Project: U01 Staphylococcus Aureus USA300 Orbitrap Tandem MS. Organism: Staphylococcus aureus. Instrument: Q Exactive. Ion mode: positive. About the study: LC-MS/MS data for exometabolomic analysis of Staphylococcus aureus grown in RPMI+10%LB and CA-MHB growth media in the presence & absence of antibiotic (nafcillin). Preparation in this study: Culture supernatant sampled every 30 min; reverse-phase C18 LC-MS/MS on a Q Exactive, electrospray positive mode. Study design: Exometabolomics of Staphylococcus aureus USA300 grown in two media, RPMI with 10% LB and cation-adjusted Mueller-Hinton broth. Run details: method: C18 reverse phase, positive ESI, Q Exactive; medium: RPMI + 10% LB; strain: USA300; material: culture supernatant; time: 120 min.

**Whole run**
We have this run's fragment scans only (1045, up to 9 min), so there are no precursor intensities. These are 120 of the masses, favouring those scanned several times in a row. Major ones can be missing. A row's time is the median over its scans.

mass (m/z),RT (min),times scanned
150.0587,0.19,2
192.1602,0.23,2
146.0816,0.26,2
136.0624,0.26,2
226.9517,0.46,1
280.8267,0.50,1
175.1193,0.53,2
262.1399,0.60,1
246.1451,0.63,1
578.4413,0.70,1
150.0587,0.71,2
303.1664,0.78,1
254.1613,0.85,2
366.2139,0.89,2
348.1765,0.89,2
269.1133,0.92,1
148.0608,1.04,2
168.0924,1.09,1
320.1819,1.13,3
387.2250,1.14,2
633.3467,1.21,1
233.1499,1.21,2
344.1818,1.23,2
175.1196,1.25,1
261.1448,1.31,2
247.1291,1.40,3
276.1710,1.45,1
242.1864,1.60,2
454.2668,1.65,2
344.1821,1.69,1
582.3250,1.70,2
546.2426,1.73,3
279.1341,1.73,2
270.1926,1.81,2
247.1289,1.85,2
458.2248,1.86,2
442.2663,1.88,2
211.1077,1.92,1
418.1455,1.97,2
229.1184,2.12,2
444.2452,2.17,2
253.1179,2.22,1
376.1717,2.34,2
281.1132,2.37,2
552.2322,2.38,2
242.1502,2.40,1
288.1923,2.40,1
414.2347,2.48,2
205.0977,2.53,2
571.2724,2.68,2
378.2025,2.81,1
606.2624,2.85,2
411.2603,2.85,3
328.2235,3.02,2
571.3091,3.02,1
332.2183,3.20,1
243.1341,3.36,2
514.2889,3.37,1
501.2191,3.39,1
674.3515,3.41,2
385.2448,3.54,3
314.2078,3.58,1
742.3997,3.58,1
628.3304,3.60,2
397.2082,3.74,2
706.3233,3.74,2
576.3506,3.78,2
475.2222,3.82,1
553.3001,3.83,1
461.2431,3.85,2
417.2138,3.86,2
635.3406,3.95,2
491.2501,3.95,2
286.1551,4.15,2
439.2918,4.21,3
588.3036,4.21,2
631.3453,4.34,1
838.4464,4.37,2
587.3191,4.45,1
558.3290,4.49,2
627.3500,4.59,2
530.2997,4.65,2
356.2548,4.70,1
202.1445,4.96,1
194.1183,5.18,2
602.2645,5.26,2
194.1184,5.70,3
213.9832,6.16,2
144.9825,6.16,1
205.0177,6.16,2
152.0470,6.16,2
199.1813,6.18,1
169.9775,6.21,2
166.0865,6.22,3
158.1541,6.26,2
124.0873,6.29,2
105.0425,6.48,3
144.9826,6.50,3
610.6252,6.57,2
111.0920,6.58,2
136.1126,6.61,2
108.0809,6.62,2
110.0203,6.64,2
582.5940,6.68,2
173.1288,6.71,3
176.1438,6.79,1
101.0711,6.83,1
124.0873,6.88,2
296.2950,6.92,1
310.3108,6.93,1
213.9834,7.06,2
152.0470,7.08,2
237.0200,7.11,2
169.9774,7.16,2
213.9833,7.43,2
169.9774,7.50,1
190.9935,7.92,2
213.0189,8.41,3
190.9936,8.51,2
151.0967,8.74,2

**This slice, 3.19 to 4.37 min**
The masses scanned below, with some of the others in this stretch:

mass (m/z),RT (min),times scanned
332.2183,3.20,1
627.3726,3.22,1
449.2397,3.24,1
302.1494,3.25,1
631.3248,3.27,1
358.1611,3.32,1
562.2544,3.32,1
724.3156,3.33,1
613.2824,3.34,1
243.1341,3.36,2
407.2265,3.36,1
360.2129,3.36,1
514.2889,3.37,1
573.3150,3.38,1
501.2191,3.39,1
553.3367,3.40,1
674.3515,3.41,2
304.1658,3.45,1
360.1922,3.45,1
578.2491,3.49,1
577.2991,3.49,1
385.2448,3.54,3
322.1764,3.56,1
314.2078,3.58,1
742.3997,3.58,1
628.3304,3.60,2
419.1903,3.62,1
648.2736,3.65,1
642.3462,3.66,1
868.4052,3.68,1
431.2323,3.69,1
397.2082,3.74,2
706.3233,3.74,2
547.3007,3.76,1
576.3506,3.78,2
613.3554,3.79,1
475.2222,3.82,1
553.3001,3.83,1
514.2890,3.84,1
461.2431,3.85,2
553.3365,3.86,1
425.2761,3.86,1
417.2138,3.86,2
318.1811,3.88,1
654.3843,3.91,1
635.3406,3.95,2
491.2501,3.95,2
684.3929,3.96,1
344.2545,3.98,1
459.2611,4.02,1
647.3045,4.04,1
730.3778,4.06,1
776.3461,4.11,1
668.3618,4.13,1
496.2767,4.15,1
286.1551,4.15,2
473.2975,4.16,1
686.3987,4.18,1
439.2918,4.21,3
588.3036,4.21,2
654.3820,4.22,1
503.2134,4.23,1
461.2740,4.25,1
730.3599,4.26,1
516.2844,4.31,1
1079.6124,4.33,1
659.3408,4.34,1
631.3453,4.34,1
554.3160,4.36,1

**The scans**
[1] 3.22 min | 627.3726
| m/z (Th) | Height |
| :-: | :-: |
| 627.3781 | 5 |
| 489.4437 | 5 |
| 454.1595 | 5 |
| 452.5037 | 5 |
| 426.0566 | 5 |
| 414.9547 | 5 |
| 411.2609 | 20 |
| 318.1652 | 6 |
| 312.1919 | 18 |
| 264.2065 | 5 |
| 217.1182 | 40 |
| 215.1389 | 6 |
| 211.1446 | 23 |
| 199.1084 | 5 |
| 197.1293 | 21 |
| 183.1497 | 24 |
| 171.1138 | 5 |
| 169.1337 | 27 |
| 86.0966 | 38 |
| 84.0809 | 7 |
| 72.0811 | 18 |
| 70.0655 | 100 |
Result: Tentatively CCC(C)C(NC(=O)C1CCCN1C(=O)C(N)C(C)C)C(=O)NC(C(=O)N1CCCC1C(=O)NC(C(=O)O)C(C)O)C(C)O or a related isomer (C29H50N6O9, [M+H]+). Confidence 0.52.
Assigned peaks:
  70.0655 C4H8N+
  72.0811 C4H10N+
  84.0809 C5H10N+
  86.0966 C5H12N+
  169.1337 C9H17N2O+
  171.1138 C8H15N2O2+
  183.1497 C10H19N2O+
  197.1293 C10H17N2O2+
  199.1084 C9H15N2O3+
  211.1446 C11H19N2O2+
  215.1389 C10H19N2O3+
  217.1182 C9H17N2O4+
  264.2065 C15H26N3O+
  312.1919 C15H26N3O4+
  627.3781 C29H51N6O9+ (precursor)
Chance of each structure for C29H50N6O9 [M+H]+:
  CCC(C)C(NC(=O)C1CCCN1C(=O)C(N)C(C)C)C(=O)NC(C(=O)N1CCCC1C(=O)NC(C(=O)O)C(C)O)C(C)O 0.12
  CC(C)CC(NC(=O)C1CCCN1C(=O)C(N)C(C)C)C(=O)NC(C(=O)N1CCCC1C(=O)NC(C(=O)O)C(C)O)C(C)O (in silico) 0.03
  none of these 0.85

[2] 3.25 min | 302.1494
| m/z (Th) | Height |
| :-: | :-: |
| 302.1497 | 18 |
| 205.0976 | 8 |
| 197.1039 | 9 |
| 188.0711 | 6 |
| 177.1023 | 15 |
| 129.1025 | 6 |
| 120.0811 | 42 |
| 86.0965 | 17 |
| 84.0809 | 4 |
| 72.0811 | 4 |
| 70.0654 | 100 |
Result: Likely formula C16H19N3O3 ([M+H]+, ion C16H20N3O3+). Confidence 0.77. Class: Carboxylic acids and derivatives.
Assigned peaks:
  70.0654 C4H8N+
  84.0809 C5H10N+
  86.0965 C5H12N+
  120.0811 C8H10N+
  129.1025 C6H13N2O+
  177.1023 C10H13N2O+
  188.0711 C11H10NO2+
  205.0976 C11H13N2O2+ (C5H7NO lost)
  302.1497 C16H20N3O3+ (precursor)
Chance of each structure:
  prolyltryptophan, O=C(O)C(Cc1c[nH]c2ccccc12)NC(=O)C1CCCN1 as [M+H]+ 0.15
  O=C1CNC(=O)C2CCCN2C(=O)C(Cc2ccccc2)N1 as [M+H]+ (in silico) 0.08
  O=C1NCC(=O)N2CCCC2C(=O)NC1Cc1ccccc1 as [M+H]+ (in silico) 0.05
  Pro-Gly-Phe, O=C(CNC(=O)C1CCCN1)NC(Cc1ccccc1)C(=O)O as [M+H-H2O]+ 0.03
  none of these 0.69

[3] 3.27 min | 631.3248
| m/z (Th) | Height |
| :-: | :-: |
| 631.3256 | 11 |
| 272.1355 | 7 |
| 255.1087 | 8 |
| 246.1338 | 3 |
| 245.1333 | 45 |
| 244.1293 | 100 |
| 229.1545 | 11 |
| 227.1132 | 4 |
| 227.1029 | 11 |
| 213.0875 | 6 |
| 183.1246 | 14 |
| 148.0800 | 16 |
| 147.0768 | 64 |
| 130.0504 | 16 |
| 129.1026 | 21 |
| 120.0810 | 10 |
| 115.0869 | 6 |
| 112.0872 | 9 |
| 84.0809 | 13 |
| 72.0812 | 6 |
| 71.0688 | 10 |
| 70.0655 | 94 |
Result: Ion formula C26H47N8O8S+; adduct and structure open. This scan alone may not settle the call. Confidence 0.94.
Assigned peaks:
  70.0655 C4H8N+
  72.0812 C4H10N+
  84.0809 C5H10N+
  112.0872 C5H10N3+
  115.0869 C5H11N2O+
  120.0810 C8H10N+
  129.1026 C6H13N2O+
  130.0504 C5H8NO3+
  147.0768 C5H11N2O3+
  183.1246 C8H15N4O+
  229.1545 C11H21N2O3+
  244.1293 C10H18N3O4+
  631.3256 C26H47N8O8S+ (precursor)

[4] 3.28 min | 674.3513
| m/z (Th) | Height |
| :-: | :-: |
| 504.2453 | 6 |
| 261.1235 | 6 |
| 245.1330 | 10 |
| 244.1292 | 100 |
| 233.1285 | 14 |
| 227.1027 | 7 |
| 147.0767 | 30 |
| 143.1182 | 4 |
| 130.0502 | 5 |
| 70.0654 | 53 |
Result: Tentatively CC(N)C(=O)NC(C(=O)N1CCCC1C(=O)NC(Cc1ccc(O)cc1)C(=O)N1CCCC1C(=O)NC(CCC(N)=O)C(=O)O)C(C)C or a related isomer (C32H47N7O9, [M+H]+). Confidence 0.56. Class: Carboxylic acids and derivatives.
Assigned peaks:
  70.0654 C4H8N+
  130.0502 C5H8NO3+
  143.1182 C7H15N2O+
  147.0767 C5H11N2O3+
  227.1027 C10H15N2O4+
  233.1285 C13H17N2O2+
  244.1292 C10H18N3O4+
  261.1235 C14H17N2O3+
  504.2453 C24H34N5O7+

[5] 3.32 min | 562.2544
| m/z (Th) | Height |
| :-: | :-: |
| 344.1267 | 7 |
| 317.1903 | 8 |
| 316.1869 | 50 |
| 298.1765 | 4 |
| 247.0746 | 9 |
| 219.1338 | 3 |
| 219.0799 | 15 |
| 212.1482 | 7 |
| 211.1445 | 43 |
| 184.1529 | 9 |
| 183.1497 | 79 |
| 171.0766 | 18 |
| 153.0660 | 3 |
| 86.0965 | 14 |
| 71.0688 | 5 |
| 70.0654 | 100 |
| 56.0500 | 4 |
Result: Likely formula C23H39N5O9S ([M+H]+, ion C23H40N5O9S+). Confidence 0.81. Class: Polypeptides.
Assigned peaks:
  56.0500 C3H6N+
  70.0654 C4H8N+
  86.0965 C5H12N+
  171.0766 C7H11N2O3+
  183.1497 C10H19N2O+
  211.1445 C11H19N2O2+
  316.1869 C14H26N3O5+
  344.1267 C14H22N3O5S+
Chance of each structure for C23H39N5O9S [M+H]+:
  CSCCC(NC(=O)C(N)CC(=O)O)C(=O)N1CCCC1C(=O)NC(CC(C)C)C(=O)NC(CO)C(=O)O (in silico) 0.11
  none of these 0.89

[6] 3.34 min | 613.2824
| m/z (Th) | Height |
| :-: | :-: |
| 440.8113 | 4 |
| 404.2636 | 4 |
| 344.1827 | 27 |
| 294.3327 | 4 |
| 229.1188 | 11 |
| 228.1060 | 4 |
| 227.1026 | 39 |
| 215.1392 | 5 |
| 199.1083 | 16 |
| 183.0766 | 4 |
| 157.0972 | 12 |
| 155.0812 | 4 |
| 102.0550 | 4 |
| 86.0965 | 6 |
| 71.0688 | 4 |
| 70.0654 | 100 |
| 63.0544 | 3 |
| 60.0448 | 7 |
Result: Ion formula probably C26H41N6O11+. Confidence 0.68.
Assigned peaks:
  60.0448 C2H6NO+
  70.0654 C4H8N+
  86.0965 C5H12N+
  157.0972 C7H13N2O2+
  199.1083 C9H15N2O3+
  215.1392 C10H19N2O3+
  227.1026 C10H15N2O4+
  344.1827 C15H26N3O6+

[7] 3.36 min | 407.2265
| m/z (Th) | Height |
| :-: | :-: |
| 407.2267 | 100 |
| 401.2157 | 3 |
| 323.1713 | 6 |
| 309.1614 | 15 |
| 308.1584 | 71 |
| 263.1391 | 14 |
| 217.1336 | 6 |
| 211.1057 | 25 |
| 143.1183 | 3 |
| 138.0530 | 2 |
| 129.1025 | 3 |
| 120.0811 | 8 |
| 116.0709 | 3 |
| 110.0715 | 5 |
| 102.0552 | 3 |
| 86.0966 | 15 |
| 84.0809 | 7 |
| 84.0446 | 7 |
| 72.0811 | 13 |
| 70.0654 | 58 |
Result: Likely formula C18H32N4O5 ([M+Na]+, ion C18H32N4NaO5+). Confidence 0.80.
Assigned peaks:
  70.0654 C4H8N+
  72.0811 C4H10N+
  84.0446 C4H6NO+
  84.0809 C5H10N+
  86.0966 C5H12N+
  102.0552 C4H8NO2+
  110.0715 C5H8N3+
  116.0709 C5H10NO2+
  120.0811 C8H10N+
  129.1025 C6H13N2O+
  143.1183 C7H15N2O+
  211.1057 C8H16N2NaO3+
  217.1336 C13H17N2O+
  263.1391 C14H19N2O3+
  308.1584 C13H23N3NaO4+ (C5H9NO lost)
  407.2267 C18H32N4NaO5+ (precursor)

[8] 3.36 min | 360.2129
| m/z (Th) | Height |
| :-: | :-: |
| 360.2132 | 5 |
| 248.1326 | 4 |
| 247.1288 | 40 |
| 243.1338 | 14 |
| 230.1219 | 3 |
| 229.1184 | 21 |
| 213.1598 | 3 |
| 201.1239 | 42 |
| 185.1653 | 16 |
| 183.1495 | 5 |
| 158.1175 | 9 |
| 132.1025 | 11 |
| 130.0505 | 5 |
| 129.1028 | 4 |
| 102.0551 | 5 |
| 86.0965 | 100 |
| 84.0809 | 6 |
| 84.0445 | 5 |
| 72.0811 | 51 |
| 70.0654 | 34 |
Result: Likely formula C16H29N3O6 ([M+H]+, ion C16H30N3O6+). Confidence 0.97.
Assigned peaks:
  70.0654 C4H8N+
  72.0811 C4H10N+
  84.0445 C4H6NO+
  84.0809 C5H10N+
  86.0965 C5H12N+
  102.0551 C4H8NO2+
  129.1028 C6H13N2O+
  130.0505 C5H8NO3+
  132.1025 C6H14NO2+
  158.1175 C8H16NO2+
  183.1495 C10H19N2O+
  185.1653 C10H21N2O+
  201.1239 C9H17N2O3+
  229.1184 C10H17N2O4+
  243.1338 C11H19N2O4+
  247.1288 C10H19N2O5+
  360.2132 C16H30N3O6+ (precursor)
Chance of each structure for C16H29N3O6 [M+H]+:
  Ile-Asp-Ile, CCC(C)C(N)C(=O)NC(CC(=O)O)C(=O)NC(C(=O)O)C(C)CC 0.11
  Leu-Asp-Leu, CC(C)CC(N)C(=O)NC(CC(=O)O)C(=O)NC(CC(C)C)C(=O)O 0.08
  Leu-Asp-Ile, CCC(C)C(NC(=O)C(CC(=O)O)NC(=O)C(N)CC(C)C)C(=O)O 0.07
  Ile-Asp-Leu, CCC(C)C(N)C(=O)NC(CC(=O)O)C(=O)NC(CC(C)C)C(=O)O 0.06
  none of these 0.68

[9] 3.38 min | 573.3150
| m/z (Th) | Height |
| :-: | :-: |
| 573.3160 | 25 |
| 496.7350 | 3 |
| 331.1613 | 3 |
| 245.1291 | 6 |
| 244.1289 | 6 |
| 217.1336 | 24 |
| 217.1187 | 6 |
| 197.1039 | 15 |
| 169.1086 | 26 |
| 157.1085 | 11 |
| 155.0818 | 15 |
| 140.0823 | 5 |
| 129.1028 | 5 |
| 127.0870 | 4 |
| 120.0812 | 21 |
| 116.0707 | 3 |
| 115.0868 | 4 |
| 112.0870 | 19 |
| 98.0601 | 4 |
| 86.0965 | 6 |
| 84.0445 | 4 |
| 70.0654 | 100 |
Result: Tentatively NC(N)=NCCCC(N)C(=O)NCC(=O)N1CCCC1C(=O)NC(Cc1ccccc1)C(=O)N1CCCC1C(=O)O or a related isomer (C27H40N8O6, [M+H]+). Confidence 0.51. Class: Polypeptides.
Assigned peaks:
  70.0654 C4H8N+
  84.0445 C4H6NO+
  86.0965 C5H12N+
  112.0870 C5H10N3+
  120.0812 C8H10N+
  129.1028 C6H13N2O+
  140.0823 C6H10N3O+
  155.0818 C7H11N2O2+
  157.1085 C6H13N4O+
  169.1086 C7H13N4O+
  197.1039 C8H13N4O2+
  217.1187 C9H17N2O4+
  217.1336 C13H17N2O+
  244.1289 C10H18N3O4+
  245.1291 C14H17N2O2+
  573.3160 C27H41N8O6+ (precursor)

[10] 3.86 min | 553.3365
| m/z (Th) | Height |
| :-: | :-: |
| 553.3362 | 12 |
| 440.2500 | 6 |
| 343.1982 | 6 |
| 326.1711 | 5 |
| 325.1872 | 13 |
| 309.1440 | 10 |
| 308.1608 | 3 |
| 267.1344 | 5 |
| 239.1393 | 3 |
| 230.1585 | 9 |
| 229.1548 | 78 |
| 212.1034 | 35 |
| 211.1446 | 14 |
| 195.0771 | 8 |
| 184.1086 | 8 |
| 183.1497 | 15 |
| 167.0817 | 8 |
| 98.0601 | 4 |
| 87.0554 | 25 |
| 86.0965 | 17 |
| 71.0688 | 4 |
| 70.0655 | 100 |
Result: Likely formula C26H44N6O7 ([M+H]+, ion C26H45N6O7+). Confidence 0.99.
Assigned peaks:
  70.0655 C4H8N+
  86.0965 C5H12N+
  87.0554 C3H7N2O+
  167.0817 C8H11N2O2+
  183.1497 C10H19N2O+
  184.1086 C8H14N3O2+
  195.0771 C9H11N2O3+
  211.1446 C11H19N2O2+
  212.1034 C9H14N3O3+
  229.1548 C11H21N2O3+
  325.1872 C15H25N4O4+
  326.1711 C15H24N3O5+
  343.1982 C15H27N4O5+
  440.2500 C20H34N5O6+
  553.3362 C26H45N6O7+ (precursor)

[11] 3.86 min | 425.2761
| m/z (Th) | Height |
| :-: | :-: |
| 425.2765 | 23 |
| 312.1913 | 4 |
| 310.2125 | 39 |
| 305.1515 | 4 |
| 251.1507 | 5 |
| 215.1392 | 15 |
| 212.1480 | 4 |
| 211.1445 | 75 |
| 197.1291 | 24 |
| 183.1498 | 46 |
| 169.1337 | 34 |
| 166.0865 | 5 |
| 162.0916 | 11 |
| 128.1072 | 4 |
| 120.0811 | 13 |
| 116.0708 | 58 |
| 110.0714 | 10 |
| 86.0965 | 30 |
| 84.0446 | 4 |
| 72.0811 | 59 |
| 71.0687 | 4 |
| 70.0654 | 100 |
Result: Likely formula C21H36N4O5 ([M+H]+, ion C21H37N4O5+). Confidence 0.99.
Assigned peaks:
  70.0654 C4H8N+
  72.0811 C4H10N+
  86.0965 C5H12N+
  110.0714 C5H8N3+
  116.0708 C5H10NO2+
  120.0811 C8H10N+
  162.0916 C10H12NO+
  166.0865 C9H12NO2+
  169.1337 C9H17N2O+
  183.1498 C10H19N2O+
  197.1291 C10H17N2O2+
  211.1445 C11H19N2O2+
  215.1392 C10H19N2O3+
  251.1507 C12H19N4O2+
  310.2125 C16H28N3O3+
  312.1913 C15H26N3O4+
  425.2765 C21H37N4O5+ (precursor)
Chance of each structure for C21H36N4O5 [M+H]+:
  CC(C)CC(N)C(=O)N1CCCC1C(=O)NC(C(=O)N1CCCC1C(=O)O)C(C)C (in silico) 0.11
  CCC(C)C(N)C(=O)N1CCCC1C(=O)NC(C(=O)N1CCCC1C(=O)O)C(C)C (in silico) 0.03
  none of these 0.86

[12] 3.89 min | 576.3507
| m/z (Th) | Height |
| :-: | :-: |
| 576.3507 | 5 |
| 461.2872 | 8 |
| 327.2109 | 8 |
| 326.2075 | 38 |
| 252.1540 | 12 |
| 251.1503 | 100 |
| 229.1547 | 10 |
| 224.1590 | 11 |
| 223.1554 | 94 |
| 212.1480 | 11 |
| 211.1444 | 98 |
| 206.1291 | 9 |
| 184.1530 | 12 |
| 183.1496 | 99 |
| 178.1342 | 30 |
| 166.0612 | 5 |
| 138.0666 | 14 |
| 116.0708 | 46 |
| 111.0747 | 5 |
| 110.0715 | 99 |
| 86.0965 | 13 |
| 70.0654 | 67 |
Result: Likely formula C28H45N7O6 ([M+H]+, ion C28H46N7O6+). Confidence 1.00. Class: Polypeptides.
Assigned peaks:
  70.0654 C4H8N+
  86.0965 C5H12N+
  110.0715 C5H8N3+
  116.0708 C5H10NO2+
  138.0666 C6H8N3O+
  166.0612 C7H8N3O2+
  178.1342 C10H16N3+
  183.1496 C10H19N2O+
  206.1291 C11H16N3O+
  211.1444 C11H19N2O2+
  229.1547 C11H21N2O3+
  326.2075 C16H28N3O4+
  461.2872 C23H37N6O4+
  576.3507 C28H46N7O6+ (precursor)

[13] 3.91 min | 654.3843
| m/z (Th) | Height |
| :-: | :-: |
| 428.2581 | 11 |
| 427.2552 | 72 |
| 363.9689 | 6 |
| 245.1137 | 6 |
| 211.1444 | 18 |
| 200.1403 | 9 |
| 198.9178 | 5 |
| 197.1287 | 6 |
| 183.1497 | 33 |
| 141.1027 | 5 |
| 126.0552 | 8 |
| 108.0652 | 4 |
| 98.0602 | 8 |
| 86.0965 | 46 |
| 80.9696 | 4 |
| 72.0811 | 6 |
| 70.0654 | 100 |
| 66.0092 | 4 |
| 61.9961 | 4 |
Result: Likely formula C30H51N7O9 ([M+H]+, ion C30H52N7O9+). Confidence 0.91. Class: Polypeptides.
Assigned peaks:
  70.0654 C4H8N+
  72.0811 C4H10N+
  86.0965 C5H12N+
  98.0602 C5H8NO+
  108.0652 C3H10NO3+
  126.0552 C6H8NO2+
  141.1027 C7H13N2O+
  183.1497 C10H19N2O+
  197.1287 C10H17N2O2+
  200.1403 C9H18N3O2+
  211.1444 C11H19N2O2+
  427.2552 C20H35N4O6+
Chance of each structure for C30H51N7O9 [M+H]+:
  CCC(C)C(NC(=O)C(N)CC(N)=O)C(=O)N1CCCC1C(=O)N1CCCC1C(=O)NC(CC(C)C)C(=O)NC(C(=O)O)C(C)O 0.52
  CC(C)CC(NC(=O)C1CCCN1C(=O)C1CCCN1C(=O)C(CC(C)C)NC(=O)C(N)CC(N)=O)C(=O)NC(C(=O)O)C(C)O 0.06
  CCC(C)C(NC(=O)C1CCCN1C(=O)C1CCCN1C(=O)C(NC(=O)C(N)CC(N)=O)C(C)CC)C(=O)NC(C(=O)O)C(C)O (in silico) 0.03
  none of these 0.39

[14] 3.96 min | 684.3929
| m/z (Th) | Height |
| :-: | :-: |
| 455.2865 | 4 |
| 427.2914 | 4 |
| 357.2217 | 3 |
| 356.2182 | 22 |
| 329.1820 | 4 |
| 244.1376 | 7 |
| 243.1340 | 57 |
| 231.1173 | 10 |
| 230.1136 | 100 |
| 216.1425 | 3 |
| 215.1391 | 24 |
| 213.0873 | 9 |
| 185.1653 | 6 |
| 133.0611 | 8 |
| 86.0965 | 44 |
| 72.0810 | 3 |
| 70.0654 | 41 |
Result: Likely formula C31H53N7O10 ([M+H]+, ion C31H54N7O10+). Confidence 0.98.
Assigned peaks:
  70.0654 C4H8N+
  86.0965 C5H12N+
  133.0611 C4H9N2O3+
  185.1653 C10H21N2O+
  213.0873 C9H13N2O4+
  215.1391 C10H19N2O3+
  230.1136 C9H16N3O4+
  243.1340 C11H19N2O4+

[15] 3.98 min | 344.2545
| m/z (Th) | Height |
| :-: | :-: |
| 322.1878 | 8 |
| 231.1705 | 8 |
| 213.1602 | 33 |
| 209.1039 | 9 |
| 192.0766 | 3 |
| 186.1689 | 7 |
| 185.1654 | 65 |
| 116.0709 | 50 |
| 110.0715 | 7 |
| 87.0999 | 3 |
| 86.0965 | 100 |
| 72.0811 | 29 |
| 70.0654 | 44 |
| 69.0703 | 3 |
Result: Likely formula C17H33N3O4 ([M+H]+, ion C17H34N3O4+). Confidence 1.00.
Assigned peaks:
  70.0654 C4H8N+
  72.0811 C4H10N+
  86.0965 C5H12N+
  110.0715 C5H8N3+
  116.0709 C5H10NO2+
  185.1654 C10H21N2O+
  213.1602 C11H21N2O2+
  231.1705 C11H23N2O3+

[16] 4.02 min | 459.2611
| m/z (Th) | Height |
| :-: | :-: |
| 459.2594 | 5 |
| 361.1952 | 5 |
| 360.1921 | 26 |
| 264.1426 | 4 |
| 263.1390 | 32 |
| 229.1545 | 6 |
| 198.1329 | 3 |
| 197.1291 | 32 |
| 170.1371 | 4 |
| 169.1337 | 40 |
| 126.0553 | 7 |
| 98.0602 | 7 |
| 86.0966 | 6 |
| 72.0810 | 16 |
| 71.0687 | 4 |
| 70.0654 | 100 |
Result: Likely formula C24H34N4O5 ([M+H]+, ion C24H35N4O5+). Confidence 0.99. Class: Polypeptides.
Assigned peaks:
  70.0654 C4H8N+
  72.0810 C4H10N+
  86.0966 C5H12N+
  98.0602 C5H8NO+
  126.0553 C6H8NO2+
  169.1337 C9H17N2O+
  197.1291 C10H17N2O2+
  229.1545 C11H21N2O3+
  263.1390 C14H19N2O3+
  360.1921 C19H26N3O4+ (C5H9NO lost)
  459.2594 C24H35N4O5+ (precursor)
Chance of each structure for C24H34N4O5 [M+H]+:
  CC(C)C(N)C(=O)N1CCCC1C(=O)N1CCCC1C(=O)NC(Cc1ccccc1)C(=O)O (in silico) 0.22
  none of these 0.78

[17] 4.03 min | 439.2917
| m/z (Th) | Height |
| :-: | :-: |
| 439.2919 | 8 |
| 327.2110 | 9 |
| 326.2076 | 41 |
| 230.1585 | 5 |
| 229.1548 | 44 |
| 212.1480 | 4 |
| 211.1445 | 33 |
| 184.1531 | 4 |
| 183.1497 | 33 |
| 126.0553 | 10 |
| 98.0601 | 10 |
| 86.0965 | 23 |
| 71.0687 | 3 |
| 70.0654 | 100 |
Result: Likely formula C22H38N4O5 ([M+H]+, ion C22H39N4O5+). Confidence 1.00. Class: Polypeptides.
Assigned peaks:
  70.0654 C4H8N+
  86.0965 C5H12N+
  98.0601 C5H8NO+
  126.0553 C6H8NO2+
  183.1497 C10H19N2O+
  211.1445 C11H19N2O2+
  229.1548 C11H21N2O3+
  326.2076 C16H28N3O4+
  439.2919 C22H39N4O5+ (precursor)
Chance of each structure for C22H38N4O5 [M+H]+:
  CC(C)CC(N)C(=O)N1CCCC1C(=O)N1CCCC1C(=O)NC(CC(C)C)C(=O)O 0.04
  CCC(C)C(NC(=O)C1CCCN1C(=O)C1CCCN1C(=O)C(N)CC(C)C)C(=O)O (in silico) 0.04
  CCC(C)C(N)C(=O)N1CCCC1C(=O)N1CCCC1C(=O)NC(C(=O)O)C(C)CC (in silico) 0.03
  CCC(C)C(N)C(=O)N1CCCC1C(=O)N1CCCC1C(=O)NC(CC(C)C)C(=O)O (in silico) 0.03
  none of these 0.86

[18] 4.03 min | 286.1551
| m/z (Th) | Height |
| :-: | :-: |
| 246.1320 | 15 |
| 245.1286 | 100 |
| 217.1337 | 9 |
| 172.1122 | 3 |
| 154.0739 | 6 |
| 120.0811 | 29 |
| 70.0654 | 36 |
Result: Ion formula probably C16H20N3O2+. Confidence 0.79.
Assigned peaks:
  70.0654 C4H8N+
  120.0811 C8H10N+
  217.1337 C13H17N2O+ (C3H3NO lost)
  245.1286 C14H17N2O2+ (C2H3N lost)

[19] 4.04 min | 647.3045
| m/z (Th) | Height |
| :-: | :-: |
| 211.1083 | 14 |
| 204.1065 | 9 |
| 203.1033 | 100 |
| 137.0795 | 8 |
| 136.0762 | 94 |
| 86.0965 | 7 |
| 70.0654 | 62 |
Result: Ion formula C30H43N6O10+; adduct and structure open. Confidence 0.99.
Assigned peaks:
  70.0654 C4H8N+
  86.0965 C5H12N+
  136.0762 C8H10NO+
  211.1083 C10H15N2O3+

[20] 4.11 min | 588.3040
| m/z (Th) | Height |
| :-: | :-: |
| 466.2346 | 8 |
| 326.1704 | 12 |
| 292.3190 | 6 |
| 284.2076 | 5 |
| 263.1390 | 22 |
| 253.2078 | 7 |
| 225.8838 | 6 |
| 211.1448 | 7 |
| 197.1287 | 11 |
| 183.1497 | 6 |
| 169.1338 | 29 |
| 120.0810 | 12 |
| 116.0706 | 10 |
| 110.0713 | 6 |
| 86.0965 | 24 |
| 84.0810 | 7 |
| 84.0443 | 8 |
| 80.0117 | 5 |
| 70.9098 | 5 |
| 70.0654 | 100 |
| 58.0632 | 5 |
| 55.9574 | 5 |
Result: Likely formula C29H41N5O8 ([M+H]+, ion C29H42N5O8+). Confidence 0.90.
Assigned peaks:
  70.0654 C4H8N+
  84.0443 C4H6NO+
  84.0810 C5H10N+
  86.0965 C5H12N+
  110.0713 C5H8N3+
  116.0706 C5H10NO2+
  120.0810 C8H10N+
  169.1338 C9H17N2O+
  183.1497 C10H19N2O+
  197.1287 C10H17N2O2+
  211.1448 C11H19N2O2+
  263.1390 C14H19N2O3+
  284.2076 C13H26N5O2+
  326.1704 C15H24N3O5+
  466.2346 C26H32N3O5+
Chance of each structure for C29H41N5O8 [M+H]+:
  CC(C)C(NC(=O)C1CCCN1)C(=O)NC(CCC(=O)O)C(=O)N1CCCC1C(=O)NC(Cc1ccccc1)C(=O)O 0.48
  none of these 0.52

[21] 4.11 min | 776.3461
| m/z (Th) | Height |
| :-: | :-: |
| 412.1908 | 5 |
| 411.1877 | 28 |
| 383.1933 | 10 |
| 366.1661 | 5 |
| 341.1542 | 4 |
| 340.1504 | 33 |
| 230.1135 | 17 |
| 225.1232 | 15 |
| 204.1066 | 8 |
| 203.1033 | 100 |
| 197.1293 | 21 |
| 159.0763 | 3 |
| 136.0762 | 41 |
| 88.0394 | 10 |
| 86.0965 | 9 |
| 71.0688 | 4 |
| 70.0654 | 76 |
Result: Likely formula C35H49N7O13 ([M+H]+, ion C35H50N7O13+). Confidence 0.92.
Assigned peaks:
  70.0654 C4H8N+
  86.0965 C5H12N+
  88.0394 C3H6NO2+
  136.0762 C8H10NO+
  197.1293 C10H17N2O2+
  225.1232 C11H17N2O3+
  230.1135 C9H16N3O4+
  340.1504 C15H22N3O6+
Chance of each structure for C35H49N7O13 [M+H]+:
  CC(C)CC(NC(=O)C1CCC(=O)N1)C(=O)NC(CC(=O)O)C(=O)NC(C)C(=O)NC(Cc1ccc(O)cc1)C(=O)N1CCCC1C(=O)NC(CO)C(=O)O (in silico) 0.13
  CCC(C)C(NC(=O)C1CCC(=O)N1)C(=O)NC(CC(=O)O)C(=O)NC(C)C(=O)NC(Cc1ccc(O)cc1)C(=O)N1CCCC1C(=O)NC(CO)C(=O)O (in silico) 0.05
  none of these 0.82

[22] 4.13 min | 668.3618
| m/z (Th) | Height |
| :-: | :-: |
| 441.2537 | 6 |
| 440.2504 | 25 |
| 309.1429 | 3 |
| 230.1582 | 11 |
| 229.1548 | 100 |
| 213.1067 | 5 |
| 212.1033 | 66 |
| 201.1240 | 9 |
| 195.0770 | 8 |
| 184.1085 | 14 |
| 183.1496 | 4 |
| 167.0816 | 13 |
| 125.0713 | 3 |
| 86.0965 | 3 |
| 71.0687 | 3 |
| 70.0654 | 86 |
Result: Likely formula C30H49N7O10 ([M+H]+, ion C30H50N7O10+). Confidence 1.00.
Assigned peaks:
  70.0654 C4H8N+
  167.0816 C8H11N2O2+
  184.1085 C8H14N3O2+
  195.0770 C9H11N2O3+
  201.1240 C9H17N2O3+
  212.1033 C9H14N3O3+
  229.1548 C11H21N2O3+

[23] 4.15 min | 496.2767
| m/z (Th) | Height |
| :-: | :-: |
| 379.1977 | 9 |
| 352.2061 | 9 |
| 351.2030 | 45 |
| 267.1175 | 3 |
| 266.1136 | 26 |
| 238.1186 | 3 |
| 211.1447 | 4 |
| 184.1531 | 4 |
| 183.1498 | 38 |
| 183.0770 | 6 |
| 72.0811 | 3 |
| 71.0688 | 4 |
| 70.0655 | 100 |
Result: Likely formula C23H37N5O7 ([M+H]+, ion C23H38N5O7+). Confidence 0.94.
Assigned peaks:
  70.0655 C4H8N+
  183.0770 C8H11N2O3+
  183.1498 C10H19N2O+
  266.1136 C12H16N3O4+
  351.2030 C17H27N4O4+
  379.1977 C18H27N4O5+
Chance of each structure for C23H37N5O7 [M+H]+:
  CCC(C)C(NC(=O)C1CCCN1C(=O)CNC(=O)C1CCC(=O)N1)C(=O)NC(C(=O)O)C(C)C (in silico) 0.08
  CC(C)CC(NC(=O)C1CCCN1C(=O)CNC(=O)C1CCC(=O)N1)C(=O)NC(C(=O)O)C(C)C (in silico) 0.06
  none of these 0.86

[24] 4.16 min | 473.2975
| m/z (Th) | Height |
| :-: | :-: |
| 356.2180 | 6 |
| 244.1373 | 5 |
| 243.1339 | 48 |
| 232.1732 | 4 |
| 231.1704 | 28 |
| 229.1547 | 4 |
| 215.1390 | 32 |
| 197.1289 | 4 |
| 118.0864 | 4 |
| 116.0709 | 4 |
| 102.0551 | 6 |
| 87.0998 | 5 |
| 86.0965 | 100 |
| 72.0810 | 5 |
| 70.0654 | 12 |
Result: Likely formula C22H40N4O7 ([M+H]+, ion C22H41N4O7+). Confidence 0.97.
Assigned peaks:
  70.0654 C4H8N+
  72.0810 C4H10N+
  86.0965 C5H12N+
  102.0551 C4H8NO2+
  116.0709 C5H10NO2+
  197.1289 C10H17N2O2+
  215.1390 C10H19N2O3+
  231.1704 C11H23N2O3+
  243.1339 C11H19N2O4+
  356.2180 C17H30N3O5+

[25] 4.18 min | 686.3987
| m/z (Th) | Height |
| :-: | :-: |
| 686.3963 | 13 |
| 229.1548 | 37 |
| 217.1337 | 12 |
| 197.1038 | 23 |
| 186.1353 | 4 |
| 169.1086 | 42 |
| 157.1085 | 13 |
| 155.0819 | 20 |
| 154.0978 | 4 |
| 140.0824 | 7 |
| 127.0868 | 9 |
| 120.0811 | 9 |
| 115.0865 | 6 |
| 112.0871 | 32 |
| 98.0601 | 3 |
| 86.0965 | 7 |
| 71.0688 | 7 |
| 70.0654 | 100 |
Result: Tentatively CCC(C)C(NC(=O)C1CCCN1C(=O)C(Cc1ccccc1)NC(=O)C1CCCN1C(=O)CNC(=O)C(N)CCCNC(=N)N)C(=O)O or a related isomer (C33H51N9O7, [M+H]+). Confidence 0.60. Class: Polypeptides.
Assigned peaks:
  70.0654 C4H8N+
  86.0965 C5H12N+
  112.0871 C5H10N3+
  115.0865 C5H11N2O+
  120.0811 C8H10N+
  127.0868 C6H11N2O+
  140.0824 C6H10N3O+
  155.0819 C7H11N2O2+
  157.1085 C6H13N4O+
  169.1086 C7H13N4O+
  197.1038 C8H13N4O2+
  217.1337 C13H17N2O+
  229.1548 C11H21N2O3+
  686.3963 C33H52N9O7+ (precursor)

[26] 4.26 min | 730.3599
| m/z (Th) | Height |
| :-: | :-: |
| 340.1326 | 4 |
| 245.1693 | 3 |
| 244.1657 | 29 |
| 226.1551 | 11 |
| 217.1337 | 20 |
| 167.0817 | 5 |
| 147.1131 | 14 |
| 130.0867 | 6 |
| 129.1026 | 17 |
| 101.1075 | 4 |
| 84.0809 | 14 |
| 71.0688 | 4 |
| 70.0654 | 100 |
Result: Appears at about the same time as scan 25, and together they fit one molecule, C33H51N9O7, as [M+H]+ there and [M+2Na-H]+ here. Without that clue: Ion formula C35H52N7O8S+; adduct and structure open. Confidence 0.99. Class: Carboxylic acids and derivatives.
Assigned peaks:
  70.0654 C4H8N+
  84.0809 C5H10N+
  129.1026 C6H13N2O+
  130.0867 C6H12NO2+
  147.1131 C6H15N2O2+
  167.0817 C8H11N2O2+
  217.1337 C13H17N2O+
  226.1551 C11H20N3O2+
  244.1657 C11H22N3O3+

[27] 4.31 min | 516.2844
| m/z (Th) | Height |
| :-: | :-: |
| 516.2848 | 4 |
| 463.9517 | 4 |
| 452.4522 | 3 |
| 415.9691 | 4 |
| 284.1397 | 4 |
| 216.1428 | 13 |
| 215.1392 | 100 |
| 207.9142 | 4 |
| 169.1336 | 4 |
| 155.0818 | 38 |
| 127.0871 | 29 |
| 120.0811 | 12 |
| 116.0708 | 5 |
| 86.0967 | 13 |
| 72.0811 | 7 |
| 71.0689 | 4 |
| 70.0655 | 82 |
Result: Likely formula C26H37N5O6 ([M+H]+, ion C26H38N5O6+). Confidence 0.98.
Assigned peaks:
  70.0655 C4H8N+
  72.0811 C4H10N+
  86.0967 C5H12N+
  116.0708 C5H10NO2+
  120.0811 C8H10N+
  127.0871 C6H11N2O+
  155.0818 C7H11N2O2+
  169.1336 C9H17N2O+
  215.1392 C10H19N2O3+
  516.2848 C26H38N5O6+ (precursor)
Chance of each structure for C26H37N5O6 [M+H]+:
  CC(C)C(NC(=O)C1CCCN1C(=O)C(Cc1ccccc1)NC(=O)C1CCCN1C(=O)CN)C(=O)O (in silico) 0.20
  none of these 0.80

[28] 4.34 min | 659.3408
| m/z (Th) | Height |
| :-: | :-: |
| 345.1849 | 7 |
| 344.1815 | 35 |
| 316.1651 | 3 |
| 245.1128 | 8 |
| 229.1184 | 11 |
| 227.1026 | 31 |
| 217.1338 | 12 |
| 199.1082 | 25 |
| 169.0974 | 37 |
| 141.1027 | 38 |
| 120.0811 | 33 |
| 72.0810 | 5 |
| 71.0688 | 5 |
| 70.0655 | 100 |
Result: Ion formula C32H47N6O9+; adduct and structure open. Confidence 1.00. Class: Carboxylic acids and derivatives.
Assigned peaks:
  70.0655 C4H8N+
  72.0810 C4H10N+
  120.0811 C8H10N+
  141.1027 C7H13N2O+
  169.0974 C8H13N2O2+
  199.1082 C9H15N2O3+
  217.1338 C13H17N2O+
  227.1026 C10H15N2O4+
  229.1184 C10H17N2O4+
  245.1128 C10H17N2O5+
  344.1815 C15H26N3O6+

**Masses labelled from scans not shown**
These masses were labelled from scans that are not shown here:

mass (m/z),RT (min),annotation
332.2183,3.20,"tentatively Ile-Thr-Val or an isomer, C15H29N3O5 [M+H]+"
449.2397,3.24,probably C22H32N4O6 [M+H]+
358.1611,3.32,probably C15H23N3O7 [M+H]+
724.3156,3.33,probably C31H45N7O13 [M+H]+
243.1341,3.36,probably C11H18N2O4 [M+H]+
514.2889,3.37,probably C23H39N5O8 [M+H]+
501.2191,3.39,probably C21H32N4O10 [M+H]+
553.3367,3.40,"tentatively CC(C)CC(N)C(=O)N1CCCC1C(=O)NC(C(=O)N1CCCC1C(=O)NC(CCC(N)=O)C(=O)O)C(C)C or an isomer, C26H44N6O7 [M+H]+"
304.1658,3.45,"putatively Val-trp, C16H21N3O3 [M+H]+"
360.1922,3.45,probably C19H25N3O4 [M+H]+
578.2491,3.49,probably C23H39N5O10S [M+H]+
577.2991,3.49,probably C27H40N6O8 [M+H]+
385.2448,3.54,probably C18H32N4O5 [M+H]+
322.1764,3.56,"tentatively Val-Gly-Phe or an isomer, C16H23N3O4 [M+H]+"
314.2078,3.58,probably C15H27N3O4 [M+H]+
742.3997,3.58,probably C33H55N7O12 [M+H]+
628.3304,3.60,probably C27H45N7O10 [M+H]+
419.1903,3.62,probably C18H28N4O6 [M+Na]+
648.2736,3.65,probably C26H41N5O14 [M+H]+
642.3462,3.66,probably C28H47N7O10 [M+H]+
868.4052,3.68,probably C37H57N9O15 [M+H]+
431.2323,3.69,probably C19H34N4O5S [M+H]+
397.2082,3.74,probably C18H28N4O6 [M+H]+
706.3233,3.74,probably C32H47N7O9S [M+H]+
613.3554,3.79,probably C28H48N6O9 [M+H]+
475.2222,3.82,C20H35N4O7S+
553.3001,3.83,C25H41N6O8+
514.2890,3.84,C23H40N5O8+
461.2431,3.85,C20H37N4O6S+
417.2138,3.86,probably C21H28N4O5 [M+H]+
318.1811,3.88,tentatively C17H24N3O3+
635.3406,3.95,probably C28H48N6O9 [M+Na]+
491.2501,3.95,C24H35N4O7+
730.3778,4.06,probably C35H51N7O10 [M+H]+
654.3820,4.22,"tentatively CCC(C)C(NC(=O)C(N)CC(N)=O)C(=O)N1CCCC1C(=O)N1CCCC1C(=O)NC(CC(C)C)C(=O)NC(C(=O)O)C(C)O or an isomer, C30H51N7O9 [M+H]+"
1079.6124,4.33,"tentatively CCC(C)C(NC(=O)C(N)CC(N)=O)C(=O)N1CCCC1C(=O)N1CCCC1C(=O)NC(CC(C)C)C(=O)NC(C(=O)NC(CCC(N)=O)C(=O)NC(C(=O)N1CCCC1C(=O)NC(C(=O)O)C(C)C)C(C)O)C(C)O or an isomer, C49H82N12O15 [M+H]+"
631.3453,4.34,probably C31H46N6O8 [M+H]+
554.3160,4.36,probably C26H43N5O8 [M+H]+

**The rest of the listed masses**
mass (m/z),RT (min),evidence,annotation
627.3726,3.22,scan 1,"tentatively CCC(C)C(NC(=O)C1CCCN1C(=O)C(N)C(C)C)C(=O)NC(C(=O)N1CCCC1C(=O)NC(C(=O)O)C(C)O)C(C)O or an isomer, C29H50N6O9 [M+H]+"
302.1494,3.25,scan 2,probably C16H19N3O3 [M+H]+
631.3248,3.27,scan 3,probably C26H47N8O8S+
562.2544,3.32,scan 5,probably C23H39N5O9S [M+H]+
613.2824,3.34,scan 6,tentatively C26H41N6O11+
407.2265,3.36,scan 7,probably C18H32N4O5 [M+Na]+
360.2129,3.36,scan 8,probably C16H29N3O6 [M+H]+
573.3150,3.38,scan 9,"tentatively NC(N)=NCCCC(N)C(=O)NCC(=O)N1CCCC1C(=O)NC(Cc1ccccc1)C(=O)N1CCCC1C(=O)O or an isomer, C27H40N8O6 [M+H]+"
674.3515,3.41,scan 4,"tentatively CC(N)C(=O)NC(C(=O)N1CCCC1C(=O)NC(Cc1ccc(O)cc1)C(=O)N1CCCC1C(=O)NC(CCC(N)=O)C(=O)O)C(C)C or an isomer, C32H47N7O9 [M+H]+"
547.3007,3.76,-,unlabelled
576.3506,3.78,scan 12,probably C28H45N7O6 [M+H]+
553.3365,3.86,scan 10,probably C26H44N6O7 [M+H]+
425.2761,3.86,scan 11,probably C21H36N4O5 [M+H]+
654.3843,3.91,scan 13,probably C30H51N7O9 [M+H]+
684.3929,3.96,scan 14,probably C31H53N7O10 [M+H]+
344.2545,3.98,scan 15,probably C17H33N3O4 [M+H]+
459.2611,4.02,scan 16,probably C24H34N4O5 [M+H]+
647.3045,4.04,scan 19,C30H43N6O10+
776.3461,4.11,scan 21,probably C35H49N7O13 [M+H]+
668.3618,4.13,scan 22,probably C30H49N7O10 [M+H]+
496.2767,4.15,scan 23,probably C23H37N5O7 [M+H]+
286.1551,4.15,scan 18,tentatively C16H20N3O2+
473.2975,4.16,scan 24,probably C22H40N4O7 [M+H]+
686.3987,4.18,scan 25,"tentatively CCC(C)C(NC(=O)C1CCCN1C(=O)C(Cc1ccccc1)NC(=O)C1CCCN1C(=O)CNC(=O)C(N)CCCNC(=N)N)C(=O)O or an isomer, C33H51N9O7 [M+H]+"
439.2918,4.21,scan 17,probably C22H38N4O5 [M+H]+
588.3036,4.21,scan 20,probably C29H41N5O8 [M+H]+
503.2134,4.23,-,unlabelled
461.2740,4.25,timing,probably [M+Na]+ of the molecule that gives 439.2918 (C22H38N4O5)
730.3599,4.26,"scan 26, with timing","C35H52N7O8S+, though it may just be [M+2Na-H]+ of the molecule that gives 686.3987 (C33H51N9O7)"
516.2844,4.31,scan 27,probably C26H37N5O6 [M+H]+
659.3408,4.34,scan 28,C32H47N6O9+

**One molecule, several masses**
- At 4.21 min, 2 masses probably come from one molecule, C22H38N4O5: 439.2918 [M+H]+ and 461.2740 [M+Na]+.